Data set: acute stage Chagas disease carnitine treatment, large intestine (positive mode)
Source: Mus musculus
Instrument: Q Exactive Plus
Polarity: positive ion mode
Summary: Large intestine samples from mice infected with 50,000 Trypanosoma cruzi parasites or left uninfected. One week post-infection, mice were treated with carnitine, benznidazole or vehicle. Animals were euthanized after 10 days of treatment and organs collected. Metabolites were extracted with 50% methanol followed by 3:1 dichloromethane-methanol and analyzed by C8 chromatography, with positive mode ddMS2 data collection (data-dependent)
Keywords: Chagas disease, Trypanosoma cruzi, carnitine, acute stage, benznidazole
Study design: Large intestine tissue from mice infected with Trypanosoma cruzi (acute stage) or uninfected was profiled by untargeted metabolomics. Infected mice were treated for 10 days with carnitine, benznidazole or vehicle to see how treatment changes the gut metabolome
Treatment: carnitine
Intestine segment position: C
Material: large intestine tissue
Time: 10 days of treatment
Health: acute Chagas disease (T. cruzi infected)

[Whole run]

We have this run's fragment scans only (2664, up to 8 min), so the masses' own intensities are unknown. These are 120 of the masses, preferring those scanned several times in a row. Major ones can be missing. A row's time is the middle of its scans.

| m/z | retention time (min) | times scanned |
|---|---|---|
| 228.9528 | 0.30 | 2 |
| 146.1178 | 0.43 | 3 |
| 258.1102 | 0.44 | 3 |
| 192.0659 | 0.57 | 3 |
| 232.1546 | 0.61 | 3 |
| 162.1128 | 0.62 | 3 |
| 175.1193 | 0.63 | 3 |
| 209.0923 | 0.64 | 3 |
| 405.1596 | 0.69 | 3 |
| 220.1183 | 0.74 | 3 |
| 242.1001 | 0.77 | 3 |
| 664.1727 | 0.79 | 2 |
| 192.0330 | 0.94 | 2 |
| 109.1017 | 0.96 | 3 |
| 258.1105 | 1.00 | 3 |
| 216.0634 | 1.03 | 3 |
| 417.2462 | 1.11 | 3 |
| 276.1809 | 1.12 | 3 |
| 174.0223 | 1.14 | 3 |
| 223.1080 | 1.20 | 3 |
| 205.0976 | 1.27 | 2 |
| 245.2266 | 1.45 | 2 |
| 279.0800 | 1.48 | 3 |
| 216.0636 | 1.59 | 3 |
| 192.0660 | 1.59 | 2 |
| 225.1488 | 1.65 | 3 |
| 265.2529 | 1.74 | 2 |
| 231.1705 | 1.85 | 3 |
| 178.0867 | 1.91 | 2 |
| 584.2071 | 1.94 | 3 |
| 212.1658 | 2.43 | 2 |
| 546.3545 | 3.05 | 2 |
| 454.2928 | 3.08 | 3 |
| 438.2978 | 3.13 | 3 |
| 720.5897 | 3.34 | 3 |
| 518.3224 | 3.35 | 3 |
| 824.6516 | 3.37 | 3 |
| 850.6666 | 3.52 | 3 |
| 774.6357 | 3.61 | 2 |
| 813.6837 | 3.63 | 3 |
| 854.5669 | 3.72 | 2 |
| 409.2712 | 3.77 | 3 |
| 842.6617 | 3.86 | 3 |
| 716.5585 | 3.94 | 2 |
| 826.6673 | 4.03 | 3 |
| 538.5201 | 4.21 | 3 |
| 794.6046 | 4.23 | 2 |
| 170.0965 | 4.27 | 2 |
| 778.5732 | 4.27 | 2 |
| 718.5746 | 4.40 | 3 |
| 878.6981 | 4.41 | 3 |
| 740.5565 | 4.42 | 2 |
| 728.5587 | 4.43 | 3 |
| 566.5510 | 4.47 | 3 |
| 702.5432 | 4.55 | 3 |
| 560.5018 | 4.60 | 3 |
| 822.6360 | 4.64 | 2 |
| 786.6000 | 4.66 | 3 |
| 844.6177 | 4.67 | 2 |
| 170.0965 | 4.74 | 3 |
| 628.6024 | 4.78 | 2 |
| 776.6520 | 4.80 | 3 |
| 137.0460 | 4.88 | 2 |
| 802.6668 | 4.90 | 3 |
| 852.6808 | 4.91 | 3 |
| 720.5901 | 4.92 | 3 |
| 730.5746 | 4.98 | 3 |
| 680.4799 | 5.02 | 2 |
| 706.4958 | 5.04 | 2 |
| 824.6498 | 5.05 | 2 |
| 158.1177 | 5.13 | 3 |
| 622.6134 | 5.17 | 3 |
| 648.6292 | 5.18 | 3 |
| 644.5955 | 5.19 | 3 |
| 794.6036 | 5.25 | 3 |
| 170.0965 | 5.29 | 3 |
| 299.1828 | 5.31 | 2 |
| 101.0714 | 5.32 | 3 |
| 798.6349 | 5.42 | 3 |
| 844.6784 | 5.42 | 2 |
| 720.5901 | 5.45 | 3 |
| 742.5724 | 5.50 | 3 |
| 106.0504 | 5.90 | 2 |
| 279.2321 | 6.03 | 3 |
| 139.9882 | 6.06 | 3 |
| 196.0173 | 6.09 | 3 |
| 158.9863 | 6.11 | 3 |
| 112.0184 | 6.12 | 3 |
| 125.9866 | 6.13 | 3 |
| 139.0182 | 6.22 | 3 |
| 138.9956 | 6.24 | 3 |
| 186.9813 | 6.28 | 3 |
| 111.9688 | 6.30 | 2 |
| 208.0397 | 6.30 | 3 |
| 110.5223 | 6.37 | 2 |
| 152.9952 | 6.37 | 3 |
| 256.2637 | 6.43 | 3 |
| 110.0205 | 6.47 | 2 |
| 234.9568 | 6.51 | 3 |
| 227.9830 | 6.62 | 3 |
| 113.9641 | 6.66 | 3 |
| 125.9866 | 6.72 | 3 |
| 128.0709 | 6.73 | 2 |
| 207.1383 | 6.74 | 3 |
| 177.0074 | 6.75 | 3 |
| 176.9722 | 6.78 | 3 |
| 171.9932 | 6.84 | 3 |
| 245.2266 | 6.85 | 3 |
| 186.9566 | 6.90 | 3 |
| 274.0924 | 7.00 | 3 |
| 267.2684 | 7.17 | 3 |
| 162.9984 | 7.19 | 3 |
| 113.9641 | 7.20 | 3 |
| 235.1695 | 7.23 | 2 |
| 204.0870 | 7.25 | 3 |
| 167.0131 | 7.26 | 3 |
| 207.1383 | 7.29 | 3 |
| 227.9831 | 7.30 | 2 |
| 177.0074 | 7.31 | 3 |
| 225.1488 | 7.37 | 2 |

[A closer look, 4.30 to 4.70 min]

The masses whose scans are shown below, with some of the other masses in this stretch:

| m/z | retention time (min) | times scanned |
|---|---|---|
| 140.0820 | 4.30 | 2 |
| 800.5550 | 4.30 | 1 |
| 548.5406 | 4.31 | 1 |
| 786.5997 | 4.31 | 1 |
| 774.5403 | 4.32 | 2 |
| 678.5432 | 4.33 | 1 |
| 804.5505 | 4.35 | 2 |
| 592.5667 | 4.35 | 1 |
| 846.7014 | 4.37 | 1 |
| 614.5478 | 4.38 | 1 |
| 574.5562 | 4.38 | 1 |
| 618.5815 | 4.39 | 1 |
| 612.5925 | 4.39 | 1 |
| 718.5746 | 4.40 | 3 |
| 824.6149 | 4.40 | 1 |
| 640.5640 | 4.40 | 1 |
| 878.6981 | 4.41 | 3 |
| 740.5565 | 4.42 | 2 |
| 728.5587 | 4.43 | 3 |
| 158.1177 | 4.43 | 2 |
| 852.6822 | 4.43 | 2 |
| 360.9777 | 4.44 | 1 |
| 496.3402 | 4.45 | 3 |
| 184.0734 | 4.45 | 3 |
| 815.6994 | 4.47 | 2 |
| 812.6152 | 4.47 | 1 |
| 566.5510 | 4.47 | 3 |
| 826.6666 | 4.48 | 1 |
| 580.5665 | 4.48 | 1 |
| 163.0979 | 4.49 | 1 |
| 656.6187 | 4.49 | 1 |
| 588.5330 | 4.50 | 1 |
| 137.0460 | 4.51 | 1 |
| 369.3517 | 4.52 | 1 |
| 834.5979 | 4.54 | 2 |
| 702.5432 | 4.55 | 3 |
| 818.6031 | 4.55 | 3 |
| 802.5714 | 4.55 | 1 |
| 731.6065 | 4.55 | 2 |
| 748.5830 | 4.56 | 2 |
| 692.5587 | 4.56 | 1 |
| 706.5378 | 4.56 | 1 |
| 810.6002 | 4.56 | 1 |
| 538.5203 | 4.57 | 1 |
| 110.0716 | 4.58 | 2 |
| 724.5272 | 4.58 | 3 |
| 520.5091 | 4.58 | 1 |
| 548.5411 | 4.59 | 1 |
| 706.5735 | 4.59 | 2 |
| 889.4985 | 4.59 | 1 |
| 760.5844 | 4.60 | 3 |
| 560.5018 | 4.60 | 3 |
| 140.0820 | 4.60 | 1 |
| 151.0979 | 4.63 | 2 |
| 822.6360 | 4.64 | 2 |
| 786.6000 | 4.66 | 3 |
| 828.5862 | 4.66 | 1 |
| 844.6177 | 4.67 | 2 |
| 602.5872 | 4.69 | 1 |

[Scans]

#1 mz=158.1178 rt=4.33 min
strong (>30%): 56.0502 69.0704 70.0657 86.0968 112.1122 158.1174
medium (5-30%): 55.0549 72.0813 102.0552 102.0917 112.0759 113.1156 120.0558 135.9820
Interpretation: Likely formula C8H15NO2 ([M+H]+, ion C8H16NO2+). Confidence 0.85.
Ranked candidates for C8H15NO2 [M+H]+: 0.13 2-(ethenylamino)-4-methylpentanoic acid, C=CNC(CC(C)C)C(=O)O; 0.04 2-methyl-4-(2-methylpropyl)-1,3-oxazolidin-5-one, CC(C)CC1NC(C)OC1=O; 0.83 none of these
Peak assignments: 55.0549 C4H7+; 56.0502 C3H6N+; 69.0704 C5H9+ loss of C3H7NO2; 70.0657 C4H8N+ loss of C4H8O2; 72.0813 C4H10N+ loss of C4H6O2; 86.0968 C5H12N+ loss of C3H4O2; 102.0552 C4H8NO2+ loss of C4H8; 102.0917 C5H12NO+ loss of C3H4O; 112.0759 C6H10NO+ loss of C2H6O; 112.1122 C7H14N+ loss of CH2O2; 158.1174 C8H16NO2+ precursor

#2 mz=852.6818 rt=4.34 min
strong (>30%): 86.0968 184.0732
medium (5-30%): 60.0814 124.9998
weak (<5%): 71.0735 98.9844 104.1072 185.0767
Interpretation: Lipid: PC O-42:4 (C50H94NO7P, [M+H]+). Sum composition; the individual chains are not resolved.
Peak assignments: 60.0814 C3H10N+; 86.0968 C5H12N+; 124.9998 C2H6O4P+; 184.0732 C5H15NO4P+

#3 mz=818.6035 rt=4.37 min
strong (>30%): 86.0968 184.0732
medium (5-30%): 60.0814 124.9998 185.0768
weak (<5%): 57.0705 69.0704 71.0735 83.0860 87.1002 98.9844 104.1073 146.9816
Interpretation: Likely formula C48H84NO7P ([M+H]+, ion C48H85NO7P+). Confidence 0.91. Likely class: Glycerophospholipids.
Peak assignments: 60.0814 C3H10N+; 86.0968 C5H12N+; 124.9998 C2H6O4P+; 184.0732 C5H15NO4P+

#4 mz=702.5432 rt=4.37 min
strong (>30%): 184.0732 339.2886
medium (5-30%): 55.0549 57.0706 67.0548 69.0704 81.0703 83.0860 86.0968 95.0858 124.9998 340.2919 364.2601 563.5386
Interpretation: Ion formula C39H77NO7P+; adduct and structure open. Confidence 0.97. Likely class: Glycerophospholipids.
Peak assignments: 55.0549 C4H7+; 57.0706 C4H9+; 67.0548 C5H7+; 69.0704 C5H9+; 81.0703 C6H9+; 83.0860 C6H11+; 86.0968 C5H12N+; 95.0858 C7H11+; 124.9998 C2H6O4P+; 184.0732 C5H15NO4P+; 339.2886 C21H39O3+; 364.2601 C18H39NO4P+; 563.5386 C37H71O3+

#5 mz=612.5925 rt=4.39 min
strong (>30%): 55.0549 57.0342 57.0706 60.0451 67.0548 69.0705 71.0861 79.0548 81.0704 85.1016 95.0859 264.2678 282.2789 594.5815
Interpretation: Likely the lipid Cer 38:0;O3 (C38H77NO4, [M+H]+). Confidence 0.86.
Peak assignments: 55.0549 C4H7+; 57.0342 C3H5O+; 57.0706 C4H9+; 60.0451 C2H6NO+; 67.0548 C5H7+; 69.0705 C5H9+; 71.0861 C5H11+; 79.0548 C6H7+; 81.0704 C6H9+; 85.1016 C6H13+; 95.0859 C7H11+; 264.2678 C18H34N+; 282.2789 C18H36NO+; 594.5815 C38H76NO3+ loss of H2O

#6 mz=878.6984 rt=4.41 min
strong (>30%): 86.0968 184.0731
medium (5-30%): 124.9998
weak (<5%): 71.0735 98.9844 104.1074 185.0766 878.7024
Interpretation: Level 3: PC O-44:5 | C52H96NO7P | [M+H]+.
Peak assignments: 86.0968 C5H12N+; 124.9998 C2H6O4P+; 184.0731 C5H15NO4P+; 878.7024 C52H97NO7P+ precursor

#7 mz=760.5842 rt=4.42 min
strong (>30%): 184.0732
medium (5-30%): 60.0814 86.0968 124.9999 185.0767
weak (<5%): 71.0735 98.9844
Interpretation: PC 34:1, C42H82NO8P, [M+H]+; phosphatidylcholine by its class-specific fragments. Only the total of carbons and double bonds is known.
Peak assignments: 60.0814 C3H10N+; 86.0968 C5H12N+; 124.9999 C2H6O4P+; 184.0732 C5H15NO4P+

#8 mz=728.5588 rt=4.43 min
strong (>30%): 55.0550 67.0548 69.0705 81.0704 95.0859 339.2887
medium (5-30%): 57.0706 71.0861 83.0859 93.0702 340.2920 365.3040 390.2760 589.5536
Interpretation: Likely formula C41H78NO7P ([M+H]+, ion C41H79NO7P+). Confidence 0.91. Likely class: Glycerophospholipids.
Peak assignments: 55.0550 C4H7+; 57.0706 C4H9+; 67.0548 C5H7+; 69.0705 C5H9+; 71.0861 C5H11+; 81.0704 C6H9+; 83.0859 C6H11+; 93.0702 C7H9+; 95.0859 C7H11+; 339.2887 C21H39O3+; 365.3040 C23H41O3+; 390.2760 C20H41NO4P+; 589.5536 C39H73O3+

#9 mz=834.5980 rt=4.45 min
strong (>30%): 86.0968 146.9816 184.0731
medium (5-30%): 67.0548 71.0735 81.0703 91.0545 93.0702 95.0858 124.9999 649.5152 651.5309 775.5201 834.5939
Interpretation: Lipid PC 40:6 (C48H84NO8P, [M+H]+); chains and positions are not fixed. Confidence 0.94.
Peak assignments: 67.0548 C5H7+; 81.0703 C6H9+; 86.0968 C5H12N+; 91.0545 C7H7+; 93.0702 C7H9+; 95.0858 C7H11+; 124.9999 C2H6O4P+; 184.0731 C5H15NO4P+; 649.5152 C36H74O7P+; 834.5939 C48H85NO8P+ precursor

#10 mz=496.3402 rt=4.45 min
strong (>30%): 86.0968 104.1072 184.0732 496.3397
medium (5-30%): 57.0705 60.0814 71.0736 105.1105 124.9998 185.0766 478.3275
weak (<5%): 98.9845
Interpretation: Level 3: LPC 16:0 | C24H50NO7P | [M+H]+. The spectrum gives chain length, not branching or attachment site.
Peak assignments: 57.0705 C4H9+; 60.0814 C3H10N+; 86.0968 C5H12N+; 104.1072 C5H14NO+; 124.9998 C2H6O4P+; 184.0732 C5H15NO4P+; 496.3397 C24H51NO7P+ precursor

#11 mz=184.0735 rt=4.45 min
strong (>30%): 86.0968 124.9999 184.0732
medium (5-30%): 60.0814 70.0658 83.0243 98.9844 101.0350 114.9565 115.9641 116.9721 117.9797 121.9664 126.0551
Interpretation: Ion formula C5H15NO4P+; adduct and structure open. May be an in-source fragment. Confidence 1.00.
Peak assignments: 60.0814 C3H10N+; 70.0658 C4H8N+; 86.0968 C5H12N+ loss of H3PO4; 98.9844 H4O4P+ loss of C5H11N; 124.9999 C2H6O4P+ loss of C3H9N; 184.0732 C5H15NO4P+ precursor

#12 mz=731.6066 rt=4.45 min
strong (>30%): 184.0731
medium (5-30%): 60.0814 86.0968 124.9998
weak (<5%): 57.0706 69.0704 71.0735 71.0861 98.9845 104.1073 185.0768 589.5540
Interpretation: [M+H]+ of SM 36:1;O2, C41H83N2O6P (rule-based lipid annotation).
Peak assignments: 60.0814 C3H10N+; 86.0968 C5H12N+; 124.9998 C2H6O4P+; 184.0731 C5H15NO4P+

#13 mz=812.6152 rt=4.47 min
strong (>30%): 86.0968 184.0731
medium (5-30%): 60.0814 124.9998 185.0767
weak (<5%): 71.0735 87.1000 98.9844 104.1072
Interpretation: phosphatidylcholine; PC 38:3; C46H86NO8P; [M+H]+.
Peak assignments: 60.0814 C3H10N+; 86.0968 C5H12N+; 124.9998 C2H6O4P+; 184.0731 C5H15NO4P+

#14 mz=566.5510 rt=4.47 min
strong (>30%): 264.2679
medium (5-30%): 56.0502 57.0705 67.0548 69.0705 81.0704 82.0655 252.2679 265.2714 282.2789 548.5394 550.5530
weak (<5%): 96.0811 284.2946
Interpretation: Level 3: Cer 18:1;O2/18:0 | C36H71NO3 | [M+H]+.
Peak assignments: 56.0502 C3H6N+; 57.0705 C4H9+; 67.0548 C5H7+; 69.0705 C5H9+; 81.0704 C6H9+; 82.0655 C5H8N+; 96.0811 C6H10N+; 252.2679 C17H34N+; 264.2679 C18H34N+; 282.2789 C18H36NO+; 284.2946 C18H38NO+; 548.5394 C36H70NO2+ loss of H2O

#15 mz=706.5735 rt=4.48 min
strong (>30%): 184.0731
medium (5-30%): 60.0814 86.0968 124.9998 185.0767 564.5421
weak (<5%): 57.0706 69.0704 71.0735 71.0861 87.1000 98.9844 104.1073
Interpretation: [M+H]+ of PC O-31:0, C39H80NO7P (rule-based lipid annotation).
Peak assignments: 60.0814 C3H10N+; 86.0968 C5H12N+; 124.9998 C2H6O4P+; 184.0731 C5H15NO4P+

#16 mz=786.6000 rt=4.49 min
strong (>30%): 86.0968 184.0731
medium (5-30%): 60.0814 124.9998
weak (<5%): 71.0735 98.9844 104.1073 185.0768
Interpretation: Lipid: PC 36:2 (C44H84NO8P, [M+H]+). Only the total of carbons and double bonds is known.
Peak assignments: 60.0814 C3H10N+; 86.0968 C5H12N+; 124.9998 C2H6O4P+; 184.0731 C5H15NO4P+

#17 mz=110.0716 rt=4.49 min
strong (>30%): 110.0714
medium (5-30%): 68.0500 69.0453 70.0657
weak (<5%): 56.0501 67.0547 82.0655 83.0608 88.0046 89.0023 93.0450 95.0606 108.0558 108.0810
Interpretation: Ion formula C5H8N3+; adduct and structure open. Confidence 1.00.
Peak assignments: 56.0501 C3H6N+ loss of C2H2N2; 68.0500 C4H6N+ loss of CH2N2; 69.0453 C3H5N2+ loss of C2H3N; 70.0657 C4H8N+ loss of CN2; 83.0608 C4H7N2+ loss of HCN; 93.0450 C5H5N2+ loss of NH3; 110.0714 C5H8N3+ precursor

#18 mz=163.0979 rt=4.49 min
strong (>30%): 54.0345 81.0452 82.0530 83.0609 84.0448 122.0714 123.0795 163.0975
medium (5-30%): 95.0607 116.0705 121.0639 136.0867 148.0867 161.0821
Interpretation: Ion formula C8H11N4+; adduct and structure open. Confidence 1.00.
Peak assignments: 54.0345 C3H4N+; 81.0452 C4H5N2+ loss of C4H6N2; 83.0609 C4H7N2+ loss of C4H4N2; 95.0607 C5H7N2+ loss of C3H4N2; 121.0639 C6H7N3+•; 122.0714 C6H8N3+ loss of C2H3N; 123.0795 C6H9N3+•; 136.0867 C7H10N3+ loss of HCN; 163.0975 C8H11N4+ precursor

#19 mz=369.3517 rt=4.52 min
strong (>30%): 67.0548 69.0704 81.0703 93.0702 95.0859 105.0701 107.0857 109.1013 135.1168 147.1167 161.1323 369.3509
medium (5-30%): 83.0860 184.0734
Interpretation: Level 4: C27H45+.
Peak assignments: 67.0548 C5H7+; 69.0704 C5H9+; 81.0703 C6H9+; 83.0860 C6H11+; 93.0702 C7H9+; 95.0859 C7H11+; 105.0701 C8H9+; 107.0857 C8H11+; 109.1013 C8H13+; 135.1168 C10H15+; 147.1167 C11H15+; 161.1323 C12H17+; 369.3509 C27H45+ precursor

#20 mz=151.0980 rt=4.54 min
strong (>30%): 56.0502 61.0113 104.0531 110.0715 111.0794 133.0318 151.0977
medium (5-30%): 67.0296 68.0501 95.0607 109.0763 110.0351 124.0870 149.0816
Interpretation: Ion formula C7H11N4+; adduct and structure open. Confidence 0.92.
Peak assignments: 56.0502 C3H6N+ loss of C4H5N3; 67.0296 C3H3N2+ loss of C4H8N2; 68.0501 C4H6N+ loss of C3H5N3; 95.0607 C5H7N2+ loss of C2H4N2; 109.0763 C6H9N2+ loss of CH2N2; 110.0715 C5H8N3+ loss of C2H3N; 124.0870 C6H10N3+ loss of HCN; 151.0977 C7H11N4+ precursor

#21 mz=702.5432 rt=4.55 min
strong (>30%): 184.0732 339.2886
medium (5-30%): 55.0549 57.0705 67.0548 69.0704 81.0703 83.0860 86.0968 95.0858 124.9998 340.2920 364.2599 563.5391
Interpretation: Ion formula C39H77NO7P+; adduct and structure open. Confidence 0.97.
Peak assignments: 55.0549 C4H7+; 57.0705 C4H9+; 67.0548 C5H7+; 69.0704 C5H9+; 81.0703 C6H9+; 83.0860 C6H11+; 86.0968 C5H12N+; 95.0858 C7H11+; 124.9998 C2H6O4P+; 184.0732 C5H15NO4P+; 339.2886 C21H39O3+; 364.2599 C18H39NO4P+; 563.5391 C37H71O3+

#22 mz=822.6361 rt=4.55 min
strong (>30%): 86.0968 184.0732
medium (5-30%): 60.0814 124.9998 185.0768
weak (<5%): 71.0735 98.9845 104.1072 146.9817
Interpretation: Likely the lipid PC O-40:5 (C48H88NO7P, [M+H]+). Confidence 0.89.
Peak assignments: 60.0814 C3H10N+; 86.0968 C5H12N+; 124.9998 C2H6O4P+; 184.0732 C5H15NO4P+

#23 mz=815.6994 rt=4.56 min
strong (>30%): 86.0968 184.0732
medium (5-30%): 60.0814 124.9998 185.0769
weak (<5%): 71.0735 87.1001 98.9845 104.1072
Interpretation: SM 42:1;O2, C47H95N2O6P, [M+H]+; sphingomyelin by its class-specific fragments. Only the total of carbons and double bonds is known.
Peak assignments: 60.0814 C3H10N+; 86.0968 C5H12N+; 124.9998 C2H6O4P+; 184.0732 C5H15NO4P+

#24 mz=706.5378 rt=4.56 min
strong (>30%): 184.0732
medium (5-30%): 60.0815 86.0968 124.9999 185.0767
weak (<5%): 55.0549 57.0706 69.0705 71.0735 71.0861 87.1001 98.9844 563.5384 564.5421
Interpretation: phosphatidylcholine; PC 30:0; C38H76NO8P; [M+H]+.
Peak assignments: 57.0706 C4H9+; 60.0815 C3H10N+; 86.0968 C5H12N+; 124.9999 C2H6O4P+; 184.0732 C5H15NO4P+

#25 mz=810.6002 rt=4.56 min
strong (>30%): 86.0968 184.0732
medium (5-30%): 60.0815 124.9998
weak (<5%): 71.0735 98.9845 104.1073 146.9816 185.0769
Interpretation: Likely formula C46H84NO8P ([M+H]+, ion C46H85NO8P+). Confidence 0.94. Likely class: Glycerophospholipids.
Peak assignments: 60.0815 C3H10N+; 86.0968 C5H12N+; 124.9998 C2H6O4P+; 184.0732 C5H15NO4P+

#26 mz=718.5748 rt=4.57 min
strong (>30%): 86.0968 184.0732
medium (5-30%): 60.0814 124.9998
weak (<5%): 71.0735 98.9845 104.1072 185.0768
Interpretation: Level 3: PC O-32:1 | C40H80NO7P | [M+H]+. Sum composition; the individual chains are not resolved.
Peak assignments: 60.0814 C3H10N+; 86.0968 C5H12N+; 124.9998 C2H6O4P+; 184.0732 C5H15NO4P+

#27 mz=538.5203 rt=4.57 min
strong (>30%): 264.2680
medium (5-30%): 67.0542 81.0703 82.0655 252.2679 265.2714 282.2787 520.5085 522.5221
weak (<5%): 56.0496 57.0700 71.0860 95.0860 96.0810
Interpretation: Fragments are those of a ceramide. Mass fits Cer 18:1;O2/16:0, C34H67NO3, as [M+H]+. Double-bond positions are not determined.
Peak assignments: 56.0496 C3H6N+; 57.0700 C4H9+; 67.0542 C5H7+; 81.0703 C6H9+; 82.0655 C5H8N+; 96.0810 C6H10N+; 252.2679 C17H34N+; 264.2680 C18H34N+; 282.2787 C18H36NO+; 520.5085 C34H66NO2+ loss of H2O

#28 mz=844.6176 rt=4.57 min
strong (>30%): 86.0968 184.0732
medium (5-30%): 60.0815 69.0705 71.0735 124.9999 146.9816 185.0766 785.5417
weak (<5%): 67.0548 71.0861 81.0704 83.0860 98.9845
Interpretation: Appears at about the same time as scan 22, and together they fit one molecule, C48H88NO7P, as [M+H]+ there and [M+Na]+ here. From this scan alone: Fragments with one fitting formula: 86.0968 C5H12N+, 69.0705 C5H9+, 60.0815 C3H10N+.

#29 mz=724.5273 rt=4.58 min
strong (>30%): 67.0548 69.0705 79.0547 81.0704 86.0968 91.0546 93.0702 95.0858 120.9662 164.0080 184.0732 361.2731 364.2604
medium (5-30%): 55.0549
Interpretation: Ion formula C41H75NO7P+; adduct and structure open. Confidence 1.00. Likely class: Glycerophospholipids.
Peak assignments: 55.0549 C4H7+; 67.0548 C5H7+; 69.0705 C5H9+; 79.0547 C6H7+; 81.0704 C6H9+; 86.0968 C5H12N+; 91.0546 C7H7+; 93.0702 C7H9+; 95.0858 C7H11+; 184.0732 C5H15NO4P+; 361.2731 C23H37O3+; 364.2604 C18H39NO4P+

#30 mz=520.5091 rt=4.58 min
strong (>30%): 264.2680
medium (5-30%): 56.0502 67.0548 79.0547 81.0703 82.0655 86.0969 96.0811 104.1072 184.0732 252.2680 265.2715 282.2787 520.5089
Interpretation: Level 3: Cer 18:1;O2/16:0 | C34H67NO3 | [M+H-H2O]+.
Peak assignments: 56.0502 C3H6N+; 67.0548 C5H7+; 79.0547 C6H7+; 81.0703 C6H9+; 82.0655 C5H8N+; 96.0811 C6H10N+; 252.2680 C17H34N+; 264.2680 C18H34N+; 282.2787 C18H36NO+; 520.5089 C34H66NO2+ precursor

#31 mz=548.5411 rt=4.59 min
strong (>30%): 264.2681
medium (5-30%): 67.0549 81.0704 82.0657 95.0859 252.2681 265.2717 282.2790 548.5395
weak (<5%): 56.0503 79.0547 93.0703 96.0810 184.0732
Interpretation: Fragments are those of a ceramide. Mass fits Cer 18:1;O2/18:0, C36H71NO3, as [M+H-H2O]+.
Peak assignments: 56.0503 C3H6N+; 67.0549 C5H7+; 79.0547 C6H7+; 81.0704 C6H9+; 82.0657 C5H8N+; 93.0703 C7H9+; 95.0859 C7H11+; 96.0810 C6H10N+; 252.2681 C17H34N+; 264.2681 C18H34N+; 282.2790 C18H36NO+; 548.5395 C36H70NO2+ precursor

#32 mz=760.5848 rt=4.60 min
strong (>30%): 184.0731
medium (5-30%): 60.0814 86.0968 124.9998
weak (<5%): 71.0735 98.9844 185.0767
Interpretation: PC 34:1, C42H82NO8P, [M+H]+; phosphatidylcholine by its class-specific fragments.
Peak assignments: 60.0814 C3H10N+; 86.0968 C5H12N+; 124.9998 C2H6O4P+; 184.0731 C5H15NO4P+

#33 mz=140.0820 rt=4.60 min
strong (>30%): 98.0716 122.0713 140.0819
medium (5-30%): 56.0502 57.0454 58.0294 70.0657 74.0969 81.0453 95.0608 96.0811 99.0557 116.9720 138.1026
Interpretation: Likely formula C6H9N3O ([M+H]+, ion C6H10N3O+). Confidence 0.85.
Peak assignments: 56.0502 C3H6N+ loss of C3H4N2O; 57.0454 C2H5N2+ loss of C4H5NO; 58.0294 C2H4NO+ loss of C4H6N2; 70.0657 C4H8N+ loss of C2H2N2O; 81.0453 C4H5N2+ loss of C2H5NO; 95.0608 C5H7N2+ loss of CH3NO; 98.0716 C4H8N3+ loss of C2H2O; 99.0557 C4H7N2O+ loss of C2H3N; 122.0713 C6H8N3+ loss of H2O; 140.0819 C6H10N3O+ precursor

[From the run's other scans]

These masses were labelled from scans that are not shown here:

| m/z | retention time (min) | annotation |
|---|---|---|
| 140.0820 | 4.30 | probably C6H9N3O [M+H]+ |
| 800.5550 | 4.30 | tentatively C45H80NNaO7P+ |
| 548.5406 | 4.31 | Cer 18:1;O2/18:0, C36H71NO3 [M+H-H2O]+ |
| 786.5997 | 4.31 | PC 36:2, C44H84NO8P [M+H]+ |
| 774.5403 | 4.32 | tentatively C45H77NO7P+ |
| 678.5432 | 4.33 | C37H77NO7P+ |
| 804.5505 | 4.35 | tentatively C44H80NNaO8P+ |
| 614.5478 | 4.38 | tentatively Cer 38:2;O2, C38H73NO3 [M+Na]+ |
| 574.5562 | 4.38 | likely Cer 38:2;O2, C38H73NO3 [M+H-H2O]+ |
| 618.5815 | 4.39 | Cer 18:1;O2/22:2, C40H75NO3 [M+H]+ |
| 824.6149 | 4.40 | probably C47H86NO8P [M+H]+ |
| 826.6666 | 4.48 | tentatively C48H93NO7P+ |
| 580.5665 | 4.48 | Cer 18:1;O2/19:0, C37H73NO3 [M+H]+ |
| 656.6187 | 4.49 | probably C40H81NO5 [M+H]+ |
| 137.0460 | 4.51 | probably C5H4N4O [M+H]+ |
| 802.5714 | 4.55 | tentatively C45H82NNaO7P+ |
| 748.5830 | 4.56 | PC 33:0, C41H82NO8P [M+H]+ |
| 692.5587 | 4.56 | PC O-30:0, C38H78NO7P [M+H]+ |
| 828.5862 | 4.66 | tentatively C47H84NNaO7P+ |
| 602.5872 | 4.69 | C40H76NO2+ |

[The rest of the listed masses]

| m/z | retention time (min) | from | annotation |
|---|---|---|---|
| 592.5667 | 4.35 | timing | probably [M+H]+ of the molecule that gives 574.5562 (likely Cer 38:2;O2) |
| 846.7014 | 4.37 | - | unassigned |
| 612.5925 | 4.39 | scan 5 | likely Cer 38:0;O3, C38H77NO4 [M+H]+ |
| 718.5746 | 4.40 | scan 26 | PC O-32:1, C40H80NO7P [M+H]+ |
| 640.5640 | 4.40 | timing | probably [M+Na]+ of the molecule that gives 618.5815 (Cer 18:1;O2/22:2) |
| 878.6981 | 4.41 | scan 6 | PC O-44:5, C52H96NO7P [M+H]+ |
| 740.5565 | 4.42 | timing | probably [M+Na]+ of the molecule that gives 718.5746 (PC O-32:1) |
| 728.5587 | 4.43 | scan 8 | probably C41H78NO7P [M+H]+ |
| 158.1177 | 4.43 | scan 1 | probably C8H15NO2 [M+H]+ |
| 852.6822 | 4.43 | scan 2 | PC O-42:4, C50H94NO7P [M+H]+ |
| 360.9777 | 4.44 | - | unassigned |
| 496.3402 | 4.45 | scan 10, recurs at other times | LPC 16:0, C24H50NO7P [M+H]+ (perhaps background, or a peak's tail) |
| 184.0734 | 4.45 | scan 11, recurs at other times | C5H15NO4P+ (perhaps background, or a peak's tail) |
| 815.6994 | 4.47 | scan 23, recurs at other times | SM 42:1;O2, C47H95N2O6P [M+H]+ (perhaps background, or a peak's tail) |
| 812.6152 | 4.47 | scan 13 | PC 38:3, C46H86NO8P [M+H]+ |
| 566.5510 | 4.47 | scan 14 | Cer 18:1;O2/18:0, C36H71NO3 [M+H]+ |
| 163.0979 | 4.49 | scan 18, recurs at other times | C8H11N4+ (perhaps background, or a peak's tail) |
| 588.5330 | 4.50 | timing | probably [M+Na]+ of the molecule that gives 566.5510 (Cer 18:1;O2/18:0) |
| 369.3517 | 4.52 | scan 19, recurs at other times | C27H45+ (perhaps background, or a peak's tail) |
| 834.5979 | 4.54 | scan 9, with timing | PC 40:6, C48H84NO8P [M+H]+, though it may just be [M+Na]+ of the molecule that gives 812.6152 (PC 38:3) |
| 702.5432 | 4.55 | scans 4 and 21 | C39H77NO7P+ |
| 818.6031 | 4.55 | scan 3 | probably C48H84NO7P [M+H]+ |
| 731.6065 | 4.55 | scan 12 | SM 36:1;O2, C41H83N2O6P [M+H]+ |
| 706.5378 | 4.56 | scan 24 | PC 30:0, C38H76NO8P [M+H]+ |
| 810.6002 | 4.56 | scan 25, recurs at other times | probably C46H84NO8P [M+H]+ (perhaps background, or a peak's tail) |
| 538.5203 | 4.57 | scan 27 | Cer 18:1;O2/16:0, C34H67NO3 [M+H]+ |
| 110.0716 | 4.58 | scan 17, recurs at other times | C5H8N3+ (perhaps background, or a peak's tail) |
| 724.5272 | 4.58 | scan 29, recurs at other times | C41H75NO7P+ (perhaps background, or a peak's tail) |
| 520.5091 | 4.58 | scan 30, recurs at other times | Cer 18:1;O2/16:0, C34H67NO3 [M+H-H2O]+ (perhaps background, or a peak's tail) |
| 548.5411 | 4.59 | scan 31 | Cer 18:1;O2/18:0, C36H71NO3 [M+H-H2O]+ |
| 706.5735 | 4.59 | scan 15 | PC O-31:0, C39H80NO7P [M+H]+ |
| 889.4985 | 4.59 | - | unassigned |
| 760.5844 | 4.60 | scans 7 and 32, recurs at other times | PC 34:1, C42H82NO8P [M+H]+ (perhaps background, or a peak's tail) |
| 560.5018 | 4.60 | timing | probably [M+Na]+ of the molecule that gives 538.5203 (Cer 18:1;O2/16:0) |
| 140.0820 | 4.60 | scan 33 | probably C6H9N3O [M+H]+ |
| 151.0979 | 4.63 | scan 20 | C7H11N4+ |
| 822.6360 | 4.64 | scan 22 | likely PC O-40:5, C48H88NO7P [M+H]+ |
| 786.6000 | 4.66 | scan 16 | PC 36:2, C44H84NO8P [M+H]+ |
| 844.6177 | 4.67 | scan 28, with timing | probably [M+Na]+ of the molecule that gives 822.6360 (likely PC O-40:5) |

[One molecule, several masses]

- At 4.38 min, 2 masses probably come from one molecule, likely Cer 38:2;O2 (C38H73NO3): 574.5562 [M+H-H2O]+ and 592.5667 [M+H]+.
- At 4.39 min, 2 masses probably come from one molecule, Cer 18:1;O2/22:2 (C40H75NO3): 618.5815 [M+H]+ and 640.5640 [M+Na]+.
- At 4.40 min, 2 masses probably come from one molecule, PC O-32:1 (C40H80NO7P): 718.5746 [M+H]+ and 740.5565 [M+Na]+.
- At 4.47 min, 2 masses probably come from one molecule, Cer 18:1;O2/18:0 (C36H71NO3): 566.5510 [M+H]+ and 588.5330 [M+Na]+.
- At 4.57 min, 2 masses probably come from one molecule, Cer 18:1;O2/16:0 (C34H67NO3): 538.5203 [M+H]+ and 560.5018 [M+Na]+.
- At 4.64 min, 2 masses probably come from one molecule, likely PC O-40:5 (C48H88NO7P): 822.6360 [M+H]+ and 844.6177 [M+Na]+.